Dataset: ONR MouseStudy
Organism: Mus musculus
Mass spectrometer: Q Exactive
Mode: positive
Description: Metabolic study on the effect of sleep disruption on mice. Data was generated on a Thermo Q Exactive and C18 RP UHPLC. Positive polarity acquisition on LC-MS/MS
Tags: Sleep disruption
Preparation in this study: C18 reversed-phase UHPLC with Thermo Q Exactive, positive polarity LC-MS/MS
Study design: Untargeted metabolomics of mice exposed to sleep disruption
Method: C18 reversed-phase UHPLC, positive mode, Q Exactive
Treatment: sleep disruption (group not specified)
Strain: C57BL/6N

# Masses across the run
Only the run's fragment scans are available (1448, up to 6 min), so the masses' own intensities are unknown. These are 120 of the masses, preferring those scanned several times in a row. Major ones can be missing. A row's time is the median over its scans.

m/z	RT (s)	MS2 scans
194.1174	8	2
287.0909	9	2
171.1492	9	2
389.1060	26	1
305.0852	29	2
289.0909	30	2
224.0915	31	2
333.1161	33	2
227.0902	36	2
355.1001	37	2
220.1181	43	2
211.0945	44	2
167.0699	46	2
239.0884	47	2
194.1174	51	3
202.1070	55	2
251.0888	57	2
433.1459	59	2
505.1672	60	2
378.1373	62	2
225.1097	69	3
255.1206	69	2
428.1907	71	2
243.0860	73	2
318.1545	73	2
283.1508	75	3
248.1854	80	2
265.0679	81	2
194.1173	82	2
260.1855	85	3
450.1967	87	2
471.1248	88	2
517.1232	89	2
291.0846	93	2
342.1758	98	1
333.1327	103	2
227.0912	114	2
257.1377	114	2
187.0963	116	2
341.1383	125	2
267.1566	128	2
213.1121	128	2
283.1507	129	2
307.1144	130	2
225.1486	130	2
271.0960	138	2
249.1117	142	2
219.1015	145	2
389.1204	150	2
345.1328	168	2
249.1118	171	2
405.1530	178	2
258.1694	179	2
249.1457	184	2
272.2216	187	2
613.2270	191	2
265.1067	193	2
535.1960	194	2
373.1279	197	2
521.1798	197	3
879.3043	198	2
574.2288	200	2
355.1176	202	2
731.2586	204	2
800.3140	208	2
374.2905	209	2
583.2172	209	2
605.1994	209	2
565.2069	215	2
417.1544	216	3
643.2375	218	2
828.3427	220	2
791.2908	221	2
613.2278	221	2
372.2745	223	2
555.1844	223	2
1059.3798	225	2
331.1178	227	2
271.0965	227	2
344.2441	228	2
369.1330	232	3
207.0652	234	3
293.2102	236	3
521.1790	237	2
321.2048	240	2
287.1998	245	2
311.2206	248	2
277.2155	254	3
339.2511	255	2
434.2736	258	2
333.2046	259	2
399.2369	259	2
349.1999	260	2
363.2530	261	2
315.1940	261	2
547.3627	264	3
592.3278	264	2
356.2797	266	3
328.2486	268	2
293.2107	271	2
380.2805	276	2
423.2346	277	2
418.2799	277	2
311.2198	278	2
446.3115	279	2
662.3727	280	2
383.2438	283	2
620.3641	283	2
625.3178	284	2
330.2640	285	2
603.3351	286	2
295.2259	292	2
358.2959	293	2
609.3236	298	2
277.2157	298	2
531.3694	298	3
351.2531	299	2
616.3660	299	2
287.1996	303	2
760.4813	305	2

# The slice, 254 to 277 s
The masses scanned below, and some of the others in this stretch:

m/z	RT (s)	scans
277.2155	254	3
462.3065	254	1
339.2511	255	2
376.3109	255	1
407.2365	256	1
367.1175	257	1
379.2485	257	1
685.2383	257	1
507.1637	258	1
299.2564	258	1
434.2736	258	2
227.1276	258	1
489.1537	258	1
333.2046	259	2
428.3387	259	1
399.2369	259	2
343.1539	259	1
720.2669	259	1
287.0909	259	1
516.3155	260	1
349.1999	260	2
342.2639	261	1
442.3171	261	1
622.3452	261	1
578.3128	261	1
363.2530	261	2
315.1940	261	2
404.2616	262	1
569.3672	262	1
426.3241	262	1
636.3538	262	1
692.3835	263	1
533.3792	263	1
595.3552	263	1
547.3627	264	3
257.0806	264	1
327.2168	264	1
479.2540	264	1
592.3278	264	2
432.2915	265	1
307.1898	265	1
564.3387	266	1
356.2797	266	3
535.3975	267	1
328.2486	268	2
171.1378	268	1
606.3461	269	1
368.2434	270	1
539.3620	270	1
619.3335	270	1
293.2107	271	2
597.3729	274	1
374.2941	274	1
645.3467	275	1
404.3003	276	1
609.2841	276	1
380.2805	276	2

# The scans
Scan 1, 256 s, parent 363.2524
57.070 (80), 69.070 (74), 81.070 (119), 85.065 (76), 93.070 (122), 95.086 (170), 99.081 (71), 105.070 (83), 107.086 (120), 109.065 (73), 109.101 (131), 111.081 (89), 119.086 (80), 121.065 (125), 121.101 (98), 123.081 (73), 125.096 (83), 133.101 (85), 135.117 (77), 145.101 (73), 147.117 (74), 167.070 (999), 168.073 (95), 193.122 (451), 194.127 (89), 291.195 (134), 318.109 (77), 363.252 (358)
Composition C22H35O4+; not identified further. Estimated probability 0.99.
Assigned peaks:
- 57.070 C4H9+
- 69.070 C5H9+
- 81.070 C6H9+
- 85.065 C5H9O+
- 93.070 C7H9+
- 95.086 C7H11+
- 99.081 C6H11O+
- 105.070 C8H9+
- 107.086 C8H11+
- 109.065 C7H9O+
- 109.101 C8H13+
- 111.081 C7H11O+
- 119.086 C9H11+
- 121.065 C8H9O+
- 121.101 C9H13+
- 123.081 C8H11O+
- 125.096 C8H13O+
- 133.101 C10H13+
- 135.117 C10H15+
- 145.101 C11H13+
- 147.117 C11H15+
- 167.070 C9H11O3+ (C13H24O lost)
- 193.122 C12H17O2+ (C10H18O2 lost)
- 291.195 C18H27O3+ (C4H8O lost)
- 363.252 C22H35O4+ precursor

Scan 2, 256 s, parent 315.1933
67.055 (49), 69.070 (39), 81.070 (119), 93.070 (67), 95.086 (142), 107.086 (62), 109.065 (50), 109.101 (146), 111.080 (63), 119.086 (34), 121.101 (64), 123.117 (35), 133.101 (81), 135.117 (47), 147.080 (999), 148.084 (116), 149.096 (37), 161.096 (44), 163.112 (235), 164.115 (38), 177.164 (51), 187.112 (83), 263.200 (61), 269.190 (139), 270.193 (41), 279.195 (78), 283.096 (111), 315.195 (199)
Tentatively CC(C)c1ccc2c(c1)C(=O)CC1C(C)(C(=O)O)CCCC21C or a related isomer (C20H26O3, [M+H]+). Estimated probability 0.55.
Candidates for C20H26O3 [M+H]+, with the chance of each:
- 0.20 CC(C)c1ccc2c(c1)C(=O)CC1C(C)(C(=O)O)CCCC21C
- 0.07 CC(C)c1ccc2c(c1)C(=O)CC1C(C)(OC=O)CCCC21C
- 0.05 12-Oxograndiflorenic acid, C=C1CC23CCC4C(C)(C(=O)O)CCCC4(C)C2=CC(=O)C1C3
- 0.68 other
Assigned peaks:
- 67.055 C5H7+
- 81.070 C6H9+
- 93.070 C7H9+
- 95.086 C7H11+
- 107.086 C8H11+
- 109.065 C7H9O+
- 109.101 C8H13+
- 111.080 C7H11O+
- 121.101 C9H13+ (C11H14O3 lost)
- 133.101 C10H13+ (C10H14O3 lost)
- 135.117 C10H15+ (C10H12O3 lost)
- 147.080 C10H11O+ (C10H16O2 lost)
- 161.096 C11H13O+ (C9H14O2 lost)
- 163.112 C11H15O+ (C9H12O2 lost)
- 177.164 C13H21+ (C7H6O3 lost)
- 187.112 C13H15O+ (C7H12O2 lost)
- 269.190 C19H25O+ (CH2O2 lost)
- 315.195 C20H27O3+ precursor

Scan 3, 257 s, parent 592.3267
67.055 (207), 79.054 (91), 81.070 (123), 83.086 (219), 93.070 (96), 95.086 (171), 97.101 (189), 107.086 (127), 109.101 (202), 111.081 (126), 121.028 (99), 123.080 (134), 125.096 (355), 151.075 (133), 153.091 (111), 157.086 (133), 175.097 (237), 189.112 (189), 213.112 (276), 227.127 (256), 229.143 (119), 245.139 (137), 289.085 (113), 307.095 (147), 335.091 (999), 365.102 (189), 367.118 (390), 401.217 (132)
Tentative composition C30H51NNaO7S+. Another ion of the same compound would help confirm this. Estimated probability 0.65.
Assigned peaks:
- 67.055 C5H7+
- 79.054 C6H7+
- 81.070 C6H9+
- 83.086 C6H11+
- 93.070 C7H9+
- 95.086 C7H11+
- 97.101 C7H13+
- 107.086 C8H11+
- 109.101 C8H13+
- 111.081 C7H11O+
- 121.028 C7H5O2+
- 123.080 C8H11O+
- 125.096 C8H13O+
- 151.075 C9H11O2+
- 153.091 C9H13O2+
- 157.086 C8H13O3+
- 175.097 C8H15O4+
- 189.112 C9H17O4+
- 213.112 C11H17O4+
- 227.127 C12H19O4+
- 229.143 C12H21O4+
- 245.139 C12H21O5+
- 335.091 C15H20NaO5S+
- 365.102 C16H22NaO6S+
- 367.118 C16H24NaO6S+
- 401.217 C21H32NNaO5+•

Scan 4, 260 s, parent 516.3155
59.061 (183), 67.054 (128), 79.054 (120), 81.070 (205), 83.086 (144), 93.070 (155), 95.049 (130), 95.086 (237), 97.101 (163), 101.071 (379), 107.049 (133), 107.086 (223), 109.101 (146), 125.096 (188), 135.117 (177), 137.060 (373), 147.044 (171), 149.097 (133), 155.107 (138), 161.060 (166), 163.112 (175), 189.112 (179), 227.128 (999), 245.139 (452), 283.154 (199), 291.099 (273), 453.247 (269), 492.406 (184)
Tentatively Pseudomonic acid D, CC(=CC(=O)OCCCCC=CCCC(=O)O)CC1OCC(CC2OC2C(C)C(C)O)C(O)C1O (C26H42O9, [M+NH4]+). Estimated probability 0.52.
Candidates for C26H42O9 [M+NH4]+, with the chance of each:
- 0.52 Pseudomonic acid D, CC(=CC(=O)OCCCCC=CCCC(=O)O)CC1OCC(CC2OC2C(C)C(C)O)C(O)C1O
- 0.48 other
Assigned peaks:
- 67.054 C5H7+
- 79.054 C6H7+
- 81.070 C6H9+
- 83.086 C6H11+
- 93.070 C7H9+
- 95.049 C6H7O+
- 95.086 C7H11+
- 97.101 C7H13+
- 107.049 C7H7O+
- 107.086 C8H11+
- 109.101 C8H13+
- 125.096 C8H13O+
- 135.117 C10H15+
- 147.044 C9H7O2+
- 149.097 C10H13O+
- 155.107 C9H15O2+
- 161.060 C10H9O2+
- 163.112 C11H15O+
- 189.112 C9H17O4+
- 227.128 C12H19O4+
- 245.139 C12H21O5+
- 283.154 C15H23O5+
- 453.247 C24H37O8+

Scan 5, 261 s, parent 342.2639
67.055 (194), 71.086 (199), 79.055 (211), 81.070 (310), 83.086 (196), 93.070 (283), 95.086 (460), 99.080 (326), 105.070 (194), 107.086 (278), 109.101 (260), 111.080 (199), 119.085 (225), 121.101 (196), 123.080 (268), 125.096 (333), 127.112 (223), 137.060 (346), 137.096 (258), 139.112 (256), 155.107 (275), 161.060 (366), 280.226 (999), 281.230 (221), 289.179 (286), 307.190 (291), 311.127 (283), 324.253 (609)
Tentative composition C19H36NO4+. Estimated probability 0.86.
Assigned peaks:
- 67.055 C5H7+
- 71.086 C5H11+
- 79.055 C6H7+
- 81.070 C6H9+
- 83.086 C6H11+
- 93.070 C7H9+
- 95.086 C7H11+
- 99.080 C6H11O+
- 105.070 C8H9+
- 107.086 C8H11+
- 109.101 C8H13+
- 111.080 C7H11O+
- 119.085 C9H11+
- 121.101 C9H13+
- 123.080 C8H11O+
- 125.096 C8H13O+
- 127.112 C8H15O+
- 137.096 C9H13O+
- 139.112 C9H15O+
- 155.107 C9H15O2+ (C10H21NO2 lost)
- 161.060 C10H9O2+
- 280.226 C17H30NO2+ (C2H6O2 lost)
- 324.253 C19H34NO3+ (H2O lost)

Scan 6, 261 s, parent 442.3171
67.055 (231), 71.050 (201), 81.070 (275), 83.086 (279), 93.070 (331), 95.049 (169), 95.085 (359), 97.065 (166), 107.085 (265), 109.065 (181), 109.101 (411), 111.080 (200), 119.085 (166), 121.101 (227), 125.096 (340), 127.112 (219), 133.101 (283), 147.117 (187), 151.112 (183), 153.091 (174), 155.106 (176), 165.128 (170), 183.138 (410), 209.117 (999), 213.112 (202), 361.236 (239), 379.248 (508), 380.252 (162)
Composition C24H44NO6+; not identified further. Estimated probability 0.90. Class: Fatty Acyls. A better scan would help confirm this.
Assigned peaks:
- 67.055 C5H7+
- 71.050 C4H7O+
- 81.070 C6H9+
- 83.086 C6H11+
- 93.070 C7H9+
- 95.049 C6H7O+
- 95.085 C7H11+
- 97.065 C6H9O+
- 107.085 C8H11+
- 109.065 C7H9O+
- 109.101 C8H13+
- 111.080 C7H11O+
- 119.085 C9H11+
- 121.101 C9H13+
- 125.096 C8H13O+
- 127.112 C8H15O+
- 133.101 C10H13+
- 147.117 C11H15+
- 151.112 C10H15O+
- 153.091 C9H13O2+
- 155.106 C9H15O2+
- 165.128 C11H17O+
- 183.138 C11H19O2+
- 209.117 C12H17O3+
- 213.112 C11H17O4+
- 361.236 C22H33O4+
- 379.248 C22H35O5+

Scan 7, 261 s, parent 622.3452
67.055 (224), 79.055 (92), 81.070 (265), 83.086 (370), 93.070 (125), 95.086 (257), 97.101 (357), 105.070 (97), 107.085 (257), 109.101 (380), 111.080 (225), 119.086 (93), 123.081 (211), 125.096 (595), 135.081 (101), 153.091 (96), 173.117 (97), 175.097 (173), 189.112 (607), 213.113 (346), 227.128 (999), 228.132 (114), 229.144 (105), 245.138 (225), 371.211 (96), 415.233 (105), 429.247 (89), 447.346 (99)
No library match. Formula candidates: C29H52NO13+, score 0.10. By mass alone: 135.081 C9H11O+, 123.081 C8H11O+, 119.086 C9H11+, 109.101 C8H13+, 107.085 C8H11+, 105.070 C8H9+, 97.101 C7H13+, 95.086 C7H11+, 93.070 C7H9+, 83.086 C6H11+, 81.070 C6H9+, 79.055 C6H7+, 67.055 C5H7+.

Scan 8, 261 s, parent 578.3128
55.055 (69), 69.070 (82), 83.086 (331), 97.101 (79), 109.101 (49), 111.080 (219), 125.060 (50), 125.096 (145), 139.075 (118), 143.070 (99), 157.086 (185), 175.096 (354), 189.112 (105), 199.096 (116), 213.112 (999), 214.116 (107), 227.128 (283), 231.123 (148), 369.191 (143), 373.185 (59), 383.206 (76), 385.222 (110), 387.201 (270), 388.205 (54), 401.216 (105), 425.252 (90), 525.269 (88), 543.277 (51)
Tentative composition C27H48NO12+.
Assigned peaks:
- 55.055 C4H7+
- 69.070 C5H9+
- 83.086 C6H11+
- 97.101 C7H13+
- 109.101 C8H13+
- 111.080 C7H11O+
- 125.060 C7H9O2+
- 125.096 C8H13O+
- 139.075 C8H11O2+
- 143.070 C7H11O3+
- 157.086 C8H13O3+
- 175.096 C8H15O4+
- 189.112 C9H17O4+
- 199.096 C10H15O4+
- 213.112 C11H17O4+
- 227.128 C12H19O4+
- 231.123 C11H19O5+
- 369.191 C19H29O7+
- 373.185 C18H29O8+
- 383.206 C20H31O7+ (C7H17NO5 lost)
- 385.222 C20H33O7+ (C7H15NO5 lost)
- 387.201 C19H31O8+ (C8H17NO4 lost)
- 401.216 C20H33O8+ (C7H15NO4 lost)
- 425.252 C23H37O7+ (C4H11NO5 lost)
- 525.269 C27H41O10+ (2 H2O + NH3 lost)
- 543.277 C27H43O11+ (H2O + NH3 lost)

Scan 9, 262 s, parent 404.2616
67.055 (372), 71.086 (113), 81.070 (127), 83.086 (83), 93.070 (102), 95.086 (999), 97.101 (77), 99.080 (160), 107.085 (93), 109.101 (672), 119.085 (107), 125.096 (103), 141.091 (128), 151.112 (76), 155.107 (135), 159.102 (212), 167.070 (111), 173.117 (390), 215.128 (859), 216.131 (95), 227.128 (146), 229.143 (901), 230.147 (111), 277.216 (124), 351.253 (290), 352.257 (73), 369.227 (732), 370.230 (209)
Likely formula C20H34O7 ([M+NH4]+, ion C20H38NO7+). Estimated probability 0.79.
Assigned peaks:
- 67.055 C5H7+
- 71.086 C5H11+
- 81.070 C6H9+
- 83.086 C6H11+
- 93.070 C7H9+
- 95.086 C7H11+
- 97.101 C7H13+
- 99.080 C6H11O+
- 107.085 C8H11+
- 109.101 C8H13+
- 119.085 C9H11+
- 125.096 C8H13O+
- 141.091 C8H13O2+
- 151.112 C10H15O+
- 155.107 C9H15O2+
- 159.102 C8H15O3+
- 167.070 C9H11O3+
- 173.117 C9H17O3+
- 215.128 C11H19O4+ (C9H19NO3 lost)
- 227.128 C12H19O4+ (C8H19NO3 lost)
- 229.143 C12H21O4+ (C8H17NO3 lost)
- 277.216 C18H29O2+
- 369.227 C20H33O6+ (H2O + NH3 lost)

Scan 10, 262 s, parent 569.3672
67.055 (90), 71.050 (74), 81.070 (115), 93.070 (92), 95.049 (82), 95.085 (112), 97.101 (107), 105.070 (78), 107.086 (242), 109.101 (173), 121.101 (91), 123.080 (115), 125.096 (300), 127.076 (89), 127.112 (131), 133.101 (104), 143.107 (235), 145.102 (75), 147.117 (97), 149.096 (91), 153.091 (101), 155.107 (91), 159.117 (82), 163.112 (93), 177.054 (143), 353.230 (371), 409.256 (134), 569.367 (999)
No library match. Formula candidates: C31H53O9+, score 0.59. Assuming C31H53O9+: fragment formulas: 409.256 C23H37O6+, 353.230 C20H33O5+, 177.054 C10H9O3+, 163.112 C11H15O+, 159.117 C12H15+, 155.107 C9H15O2+, 153.091 C9H13O2+, 149.096 C10H13O+, 147.117 C11H15+, 145.102 C11H13+, 143.107 C8H15O2+, 133.101 C10H13+, 127.112 C8H15O+, 127.076 C7H11O2+, 125.096 C8H13O+, 123.080 C8H11O+, 121.101 C9H13+, 109.101 C8H13+, 107.086 C8H11+, 105.070 C8H9+, 97.101 C7H13+, 95.085 C7H11+, 95.049 C6H7O+, 93.070 C7H9+, 81.070 C6H9+, 71.050 C4H7O+, 67.055 C5H7+.

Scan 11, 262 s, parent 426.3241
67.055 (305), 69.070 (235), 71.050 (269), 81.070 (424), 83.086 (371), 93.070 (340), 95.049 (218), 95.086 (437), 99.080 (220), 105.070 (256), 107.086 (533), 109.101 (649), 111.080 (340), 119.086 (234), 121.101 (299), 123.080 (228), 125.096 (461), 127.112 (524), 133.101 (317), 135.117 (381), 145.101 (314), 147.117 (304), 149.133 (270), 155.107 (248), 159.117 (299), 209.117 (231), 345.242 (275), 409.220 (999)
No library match. Formula: undetermined. By mass alone: 159.117 C12H15+, 155.107 C9H15O2+, 149.133 C11H17+, 147.117 C11H15+, 145.101 C11H13+, 135.117 C10H15+, 133.101 C10H13+, 121.101 C9H13+, 119.086 C9H11+, 109.101 C8H13+, 107.086 C8H11+, 105.070 C8H9+, 95.086 C7H11+, 93.070 C7H9+, 83.086 C6H11+, 81.070 C6H9+, 71.050 C4H7O+, 69.070 C5H9+, 67.055 C5H7+.

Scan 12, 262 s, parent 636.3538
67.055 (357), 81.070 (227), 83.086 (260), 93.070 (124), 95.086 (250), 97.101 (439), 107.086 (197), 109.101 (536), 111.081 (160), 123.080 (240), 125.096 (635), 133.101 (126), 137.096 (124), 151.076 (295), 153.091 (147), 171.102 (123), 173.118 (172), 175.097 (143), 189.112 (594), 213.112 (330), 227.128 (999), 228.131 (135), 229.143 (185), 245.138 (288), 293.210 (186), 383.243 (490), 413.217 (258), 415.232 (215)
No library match. Formula candidates: C37H50NO8+, score 0.22. By mass alone: 173.118 C9H17O3+, 133.101 C10H13+, 109.101 C8H13+, 107.086 C8H11+, 97.101 C7H13+, 95.086 C7H11+, 93.070 C7H9+, 83.086 C6H11+, 81.070 C6H9+, 67.055 C5H7+.

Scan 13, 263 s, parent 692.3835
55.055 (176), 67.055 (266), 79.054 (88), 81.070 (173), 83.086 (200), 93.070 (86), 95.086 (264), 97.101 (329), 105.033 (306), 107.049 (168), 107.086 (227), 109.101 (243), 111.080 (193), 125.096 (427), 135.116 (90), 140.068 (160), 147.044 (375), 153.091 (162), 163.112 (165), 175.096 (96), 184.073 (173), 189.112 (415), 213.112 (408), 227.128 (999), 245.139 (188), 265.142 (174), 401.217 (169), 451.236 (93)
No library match. Formula candidates: C33H58NO14+, score 0.38. By mass alone: 163.112 C11H15O+, 135.116 C10H15+, 109.101 C8H13+, 107.086 C8H11+, 97.101 C7H13+, 95.086 C7H11+, 93.070 C7H9+, 83.086 C6H11+, 81.070 C6H9+, 79.054 C6H7+, 67.055 C5H7+, 55.055 C4H7+.

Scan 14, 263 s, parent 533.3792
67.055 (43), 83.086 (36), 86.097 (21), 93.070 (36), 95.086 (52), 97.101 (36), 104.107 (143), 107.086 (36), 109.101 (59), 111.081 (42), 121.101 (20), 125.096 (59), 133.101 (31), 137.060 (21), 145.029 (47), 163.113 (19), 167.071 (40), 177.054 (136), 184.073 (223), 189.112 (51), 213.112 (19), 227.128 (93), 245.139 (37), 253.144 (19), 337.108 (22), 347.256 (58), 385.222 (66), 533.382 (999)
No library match. Formula: undetermined. By mass alone: 167.071 C9H11O3+, 163.113 C11H15O+, 133.101 C10H13+, 125.096 C8H13O+, 121.101 C9H13+, 111.081 C7H11O+, 109.101 C8H13+, 107.086 C8H11+, 104.107 C5H14NO+, 97.101 C7H13+, 95.086 C7H11+, 93.070 C7H9+, 86.097 C5H12N+, 83.086 C6H11+, 67.055 C5H7+. Often a marker: 104.107 (choline); isomers are possible.

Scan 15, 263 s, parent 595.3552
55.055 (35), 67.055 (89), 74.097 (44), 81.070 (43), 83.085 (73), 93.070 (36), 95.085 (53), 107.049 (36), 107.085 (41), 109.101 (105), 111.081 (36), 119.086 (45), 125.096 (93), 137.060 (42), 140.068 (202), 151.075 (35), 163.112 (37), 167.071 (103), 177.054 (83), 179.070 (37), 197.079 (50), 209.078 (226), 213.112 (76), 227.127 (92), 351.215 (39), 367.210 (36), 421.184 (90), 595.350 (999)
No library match. Formula: undetermined. By mass alone: 163.112 C11H15O+, 119.086 C9H11+, 109.101 C8H13+, 107.085 C8H11+, 107.049 C7H7O+, 95.085 C7H11+, 93.070 C7H9+, 83.085 C6H11+, 81.070 C6H9+, 74.097 C4H12N+, 67.055 C5H7+, 55.055 C4H7+.

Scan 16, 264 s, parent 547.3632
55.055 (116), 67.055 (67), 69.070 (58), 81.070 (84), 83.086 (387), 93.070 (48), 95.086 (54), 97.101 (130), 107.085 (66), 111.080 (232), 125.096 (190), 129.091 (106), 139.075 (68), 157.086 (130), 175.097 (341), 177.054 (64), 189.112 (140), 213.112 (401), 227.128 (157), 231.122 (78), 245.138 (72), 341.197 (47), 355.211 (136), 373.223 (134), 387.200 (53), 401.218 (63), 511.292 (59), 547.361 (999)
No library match. Formula candidates: C32H51O7+, score 0.74. Assuming C32H51O7+: assigned ions: 373.223 C19H33O7+, 355.211 C19H31O6+, 341.197 C18H29O6+, 245.138 C12H21O5+, 231.122 C11H19O5+, 227.128 C12H19O4+, 213.112 C11H17O4+, 189.112 C9H17O4+, 177.054 C10H9O3+, 175.097 C8H15O4+, 157.086 C8H13O3+, 139.075 C8H11O2+, 129.091 C7H13O2+, 125.096 C8H13O+, 111.080 C7H11O+, 107.085 C8H11+, 97.101 C7H13+, 95.086 C7H11+, 93.070 C7H9+, 83.086 C6H11+, 81.070 C6H9+, 69.070 C5H9+, 67.055 C5H7+, 55.055 C4H7+.

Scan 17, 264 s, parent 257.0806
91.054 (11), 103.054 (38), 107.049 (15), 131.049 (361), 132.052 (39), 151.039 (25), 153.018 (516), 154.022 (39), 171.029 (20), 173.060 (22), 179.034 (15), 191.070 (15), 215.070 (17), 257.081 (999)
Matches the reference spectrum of Pinocembrin. Formula C15H12O4, ion [M+H]+, structure O=C1CC(c2ccccc2)Oc2cc(O)cc(O)c21. (Phenylpropanoids and polyketides / Flavonoids).
Assigned peaks:
- 103.054 C8H7+ (C7H6O4 lost)
- 107.049 C7H7O+ (C8H6O3 lost)
- 131.049 C9H7O+ (C6H6O3 lost)
- 151.039 C8H7O3+ (C7H6O lost)
- 153.018 C7H5O4+ (C8H8 lost)
- 173.060 C11H9O2+ (C4H4O2 lost)
- 179.034 C9H7O4+ (*C1CC(=O)c2c(O)cc(O)cc2O1)
- 191.070 C11H11O3+ (C4H2O lost)
- 215.070 C13H11O3+ (C2H2O lost)
- 257.081 C15H13O4+ precursor

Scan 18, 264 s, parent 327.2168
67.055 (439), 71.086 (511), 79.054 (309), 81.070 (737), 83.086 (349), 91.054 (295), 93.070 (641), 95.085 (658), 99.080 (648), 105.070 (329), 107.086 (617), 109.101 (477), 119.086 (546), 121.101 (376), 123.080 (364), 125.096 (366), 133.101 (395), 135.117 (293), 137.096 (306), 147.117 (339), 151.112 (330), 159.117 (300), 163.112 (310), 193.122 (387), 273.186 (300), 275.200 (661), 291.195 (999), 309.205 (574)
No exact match. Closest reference: FA 18:2;O3 ([M+H-H2O]+ 311.2217), shifted by +15.9949 (+O). Ion formula C18H31O5+. The scaffold is a hypothesis.
Assigned peaks:
- 67.055 C5H7+
- 79.054 C6H7+
- 81.070 C6H9+
- 83.086 C6H11+
- 91.054 C7H7+
- 93.070 C7H9+
- 95.085 C7H11+
- 99.080 C6H11O+
- 105.070 C8H9+
- 107.086 C8H11+
- 109.101 C8H13+
- 119.086 C9H11+
- 121.101 C9H13+
- 123.080 C8H11O+
- 125.096 C8H13O+
- 133.101 C10H13+ (C8H18O5 lost)
- 135.117 C10H15+ (C8H16O5 lost)
- 137.096 C9H13O+ (C9H18O4 lost)
- 147.117 C11H15+ (C7H16O5 lost)
- 151.112 C10H15O+ (C8H16O4 lost)
- 159.117 C12H15+
- 163.112 C11H15O+ (C7H16O4 lost)
- 193.122 C12H17O2+ (C6H14O3 lost)
- 273.186 C18H25O2+ (3 H2O lost)
- 291.195 C18H27O3+ (2 H2O lost)
- 309.205 C18H29O4+ (H2O lost)

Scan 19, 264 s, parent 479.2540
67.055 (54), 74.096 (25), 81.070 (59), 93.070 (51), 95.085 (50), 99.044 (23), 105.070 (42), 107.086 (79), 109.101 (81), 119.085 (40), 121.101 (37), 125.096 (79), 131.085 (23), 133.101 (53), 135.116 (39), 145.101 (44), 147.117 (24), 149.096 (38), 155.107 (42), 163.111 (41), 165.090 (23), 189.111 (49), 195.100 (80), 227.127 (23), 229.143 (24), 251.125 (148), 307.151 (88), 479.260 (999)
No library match. Formula: undetermined. By mass alone: 155.107 C9H15O2+, 147.117 C11H15+, 145.101 C11H13+, 135.116 C10H15+, 133.101 C10H13+, 131.085 C10H11+, 121.101 C9H13+, 119.085 C9H11+, 109.101 C8H13+, 107.086 C8H11+, 105.070 C8H9+, 95.085 C7H11+, 93.070 C7H9+, 81.070 C6H9+, 74.096 C4H12N+, 67.055 C5H7+.

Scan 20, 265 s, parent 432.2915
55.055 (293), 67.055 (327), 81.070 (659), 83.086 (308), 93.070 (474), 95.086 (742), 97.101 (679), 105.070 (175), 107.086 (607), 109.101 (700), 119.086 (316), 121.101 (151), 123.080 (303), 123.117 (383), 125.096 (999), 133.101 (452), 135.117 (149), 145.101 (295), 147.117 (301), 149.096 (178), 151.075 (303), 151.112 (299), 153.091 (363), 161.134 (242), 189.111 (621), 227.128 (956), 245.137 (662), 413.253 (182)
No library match. Formula: undetermined. By mass alone: 147.117 C11H15+, 145.101 C11H13+, 135.117 C10H15+, 133.101 C10H13+, 123.117 C9H15+, 121.101 C9H13+, 119.086 C9H11+, 109.101 C8H13+, 107.086 C8H11+, 105.070 C8H9+, 97.101 C7H13+, 95.086 C7H11+, 93.070 C7H9+, 83.086 C6H11+, 81.070 C6H9+, 67.055 C5H7+, 55.055 C4H7+.

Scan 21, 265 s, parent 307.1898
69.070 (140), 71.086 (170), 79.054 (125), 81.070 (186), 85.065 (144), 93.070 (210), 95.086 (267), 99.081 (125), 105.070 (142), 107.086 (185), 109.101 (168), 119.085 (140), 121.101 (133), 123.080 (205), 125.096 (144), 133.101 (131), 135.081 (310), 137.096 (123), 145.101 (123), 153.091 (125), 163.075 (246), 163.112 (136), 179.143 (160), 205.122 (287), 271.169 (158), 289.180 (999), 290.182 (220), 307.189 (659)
A weak lead: FA 18:5;O2, C18H26O4, [M+H]+. Estimated probability 0.65.
Assigned peaks:
- 69.070 C5H9+
- 71.086 C5H11+
- 79.054 C6H7+
- 81.070 C6H9+
- 85.065 C5H9O+
- 93.070 C7H9+
- 95.086 C7H11+
- 99.081 C6H11O+
- 105.070 C8H9+
- 107.086 C8H11+
- 109.101 C8H13+ (C10H14O4 lost)
- 119.085 C9H11+ (C9H16O4 lost)
- 121.101 C9H13+ (C9H14O4 lost)
- 123.080 C8H11O+ (C10H16O3 lost)
- 125.096 C8H13O+ (C10H14O3 lost)
- 133.101 C10H13+ (C8H14O4 lost)
- 135.081 C9H11O+ (C9H16O3 lost)
- 137.096 C9H13O+ (C9H14O3 lost)
- 145.101 C11H13+ (C7H14O4 lost)
- 153.091 C9H13O2+ (C9H14O2 lost)
- 163.075 C10H11O2+ (C8H16O2 lost)
- 163.112 C11H15O+ (C7H12O3 lost)
- 179.143 C12H19O+ (C6H8O3 lost)
- 205.122 C13H17O2+ (C5H10O2 lost)
- 271.169 C18H23O2+ (2 H2O lost)
- 289.180 C18H25O3+ (H2O lost)
- 307.189 C18H27O4+ precursor

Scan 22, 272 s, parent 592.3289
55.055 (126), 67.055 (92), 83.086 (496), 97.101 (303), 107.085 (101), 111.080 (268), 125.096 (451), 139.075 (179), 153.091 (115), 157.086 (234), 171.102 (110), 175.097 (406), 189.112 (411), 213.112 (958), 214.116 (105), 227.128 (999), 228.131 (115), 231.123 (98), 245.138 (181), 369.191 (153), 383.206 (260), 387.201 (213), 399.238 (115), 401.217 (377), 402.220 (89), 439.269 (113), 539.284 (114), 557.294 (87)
Tentative composition C28H50NO12+.
Assigned peaks:
- 55.055 C4H7+
- 67.055 C5H7+
- 83.086 C6H11+
- 97.101 C7H13+
- 107.085 C8H11+
- 111.080 C7H11O+
- 125.096 C8H13O+
- 139.075 C8H11O2+
- 153.091 C9H13O2+
- 157.086 C8H13O3+
- 171.102 C9H15O3+
- 175.097 C8H15O4+
- 189.112 C9H17O4+
- 213.112 C11H17O4+
- 227.128 C12H19O4+
- 231.123 C11H19O5+
- 245.138 C12H21O5+
- 369.191 C19H29O7+
- 383.206 C20H31O7+
- 387.201 C19H31O8+
- 399.238 C21H35O7+ (C7H15NO5 lost)
- 401.217 C20H33O8+ (C8H17NO4 lost)
- 439.269 C24H39O7+ (C4H11NO5 lost)
- 539.284 C28H43O10+ (2 H2O + NH3 lost)
- 557.294 C28H45O11+ (H2O + NH3 lost)

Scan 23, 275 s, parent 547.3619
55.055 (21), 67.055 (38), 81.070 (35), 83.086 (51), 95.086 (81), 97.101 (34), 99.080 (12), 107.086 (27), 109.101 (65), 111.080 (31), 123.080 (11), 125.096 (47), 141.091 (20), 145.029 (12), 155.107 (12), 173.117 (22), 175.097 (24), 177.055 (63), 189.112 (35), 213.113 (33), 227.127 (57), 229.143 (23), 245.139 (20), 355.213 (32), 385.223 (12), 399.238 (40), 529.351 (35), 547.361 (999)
Tentative composition C30H52NaO7+. This spectrum alone may not be enough to confirm it. Estimated probability 0.67.
Assigned peaks:
- 55.055 C4H7+
- 67.055 C5H7+
- 81.070 C6H9+
- 83.086 C6H11+
- 95.086 C7H11+
- 97.101 C7H13+
- 99.080 C6H11O+
- 107.086 C8H11+
- 109.101 C8H13+
- 111.080 C7H11O+
- 123.080 C8H11O+
- 125.096 C8H13O+
- 141.091 C8H13O2+
- 145.029 C9H5O2+
- 155.107 C9H15O2+
- 173.117 C9H17O3+
- 175.097 C8H15O4+
- 177.055 C10H9O3+
- 189.112 C9H17O4+
- 213.113 C11H17O4+
- 227.127 C12H19O4+
- 229.143 C12H21O4+
- 245.139 C12H21O5+
- 355.213 C19H31O6+ (C11H21NaO lost)
- 385.223 C20H33O7+ (C10H19Na lost)
- 399.238 C21H35O7+ (C9H17Na lost)
- 529.351 C30H50NaO6+ (H2O lost)
- 547.361 C30H52NaO7+ precursor

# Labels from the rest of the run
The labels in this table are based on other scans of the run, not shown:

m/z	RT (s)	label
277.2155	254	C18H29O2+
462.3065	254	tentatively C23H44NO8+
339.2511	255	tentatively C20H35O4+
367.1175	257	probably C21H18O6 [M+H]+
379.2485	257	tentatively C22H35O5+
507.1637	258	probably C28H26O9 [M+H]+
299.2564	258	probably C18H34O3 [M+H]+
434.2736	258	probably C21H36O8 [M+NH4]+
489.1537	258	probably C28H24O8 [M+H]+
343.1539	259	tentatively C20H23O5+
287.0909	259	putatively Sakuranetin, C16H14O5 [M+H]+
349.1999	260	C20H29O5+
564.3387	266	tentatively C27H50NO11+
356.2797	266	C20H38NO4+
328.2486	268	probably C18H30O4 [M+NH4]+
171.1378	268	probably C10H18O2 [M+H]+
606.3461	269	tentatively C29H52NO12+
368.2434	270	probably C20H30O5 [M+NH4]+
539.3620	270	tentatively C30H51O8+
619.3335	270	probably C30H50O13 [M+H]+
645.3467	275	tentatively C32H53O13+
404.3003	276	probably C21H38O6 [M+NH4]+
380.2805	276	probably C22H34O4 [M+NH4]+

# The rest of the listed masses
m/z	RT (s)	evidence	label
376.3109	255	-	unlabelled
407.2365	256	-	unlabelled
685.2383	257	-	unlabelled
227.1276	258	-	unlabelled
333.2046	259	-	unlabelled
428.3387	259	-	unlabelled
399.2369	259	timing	probably [M+H-H2O]+ of the molecule that gives 434.2736 (C21H36O8)
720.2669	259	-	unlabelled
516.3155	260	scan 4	tentatively Pseudomonic acid D, C26H42O9 [M+NH4]+
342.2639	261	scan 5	tentatively C19H36NO4+
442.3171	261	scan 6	probably C24H44NO6+
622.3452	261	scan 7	unlabelled
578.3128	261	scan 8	tentatively C27H48NO12+
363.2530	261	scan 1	C22H35O4+
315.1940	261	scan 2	tentatively CC(C)c1ccc2c(c1)C(=O)CC1C(C)(C(=O)O)CCCC21C or an isomer, C20H26O3 [M+H]+
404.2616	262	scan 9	probably C20H34O7 [M+NH4]+
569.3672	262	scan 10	unlabelled
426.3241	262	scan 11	unlabelled
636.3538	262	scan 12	unlabelled
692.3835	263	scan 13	unlabelled
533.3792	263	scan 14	unlabelled
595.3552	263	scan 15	unlabelled
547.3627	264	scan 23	tentatively C30H52NaO7+
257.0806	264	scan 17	putatively Pinocembrin, C15H12O4 [M+H]+
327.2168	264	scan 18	C18H31O5+
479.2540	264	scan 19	unlabelled
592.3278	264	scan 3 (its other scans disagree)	tentatively C30H51NNaO7S+
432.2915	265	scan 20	unlabelled
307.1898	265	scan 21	tentatively FA 18:5;O2, C18H26O4 [M+H]+
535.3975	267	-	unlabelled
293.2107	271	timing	probably [M+H-H2O]+ of the molecule that gives 328.2486 (C18H30O4)
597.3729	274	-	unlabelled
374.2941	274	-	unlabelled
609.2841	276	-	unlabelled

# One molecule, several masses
- At 258 s, 2 masses probably come from one molecule, C21H36O8: 434.2736 [M+NH4]+ and 399.2369 [M+H-H2O]+.
- At 268 s, 2 masses probably come from one molecule, C18H30O4: 328.2486 [M+NH4]+ and 293.2107 [M+H-H2O]+.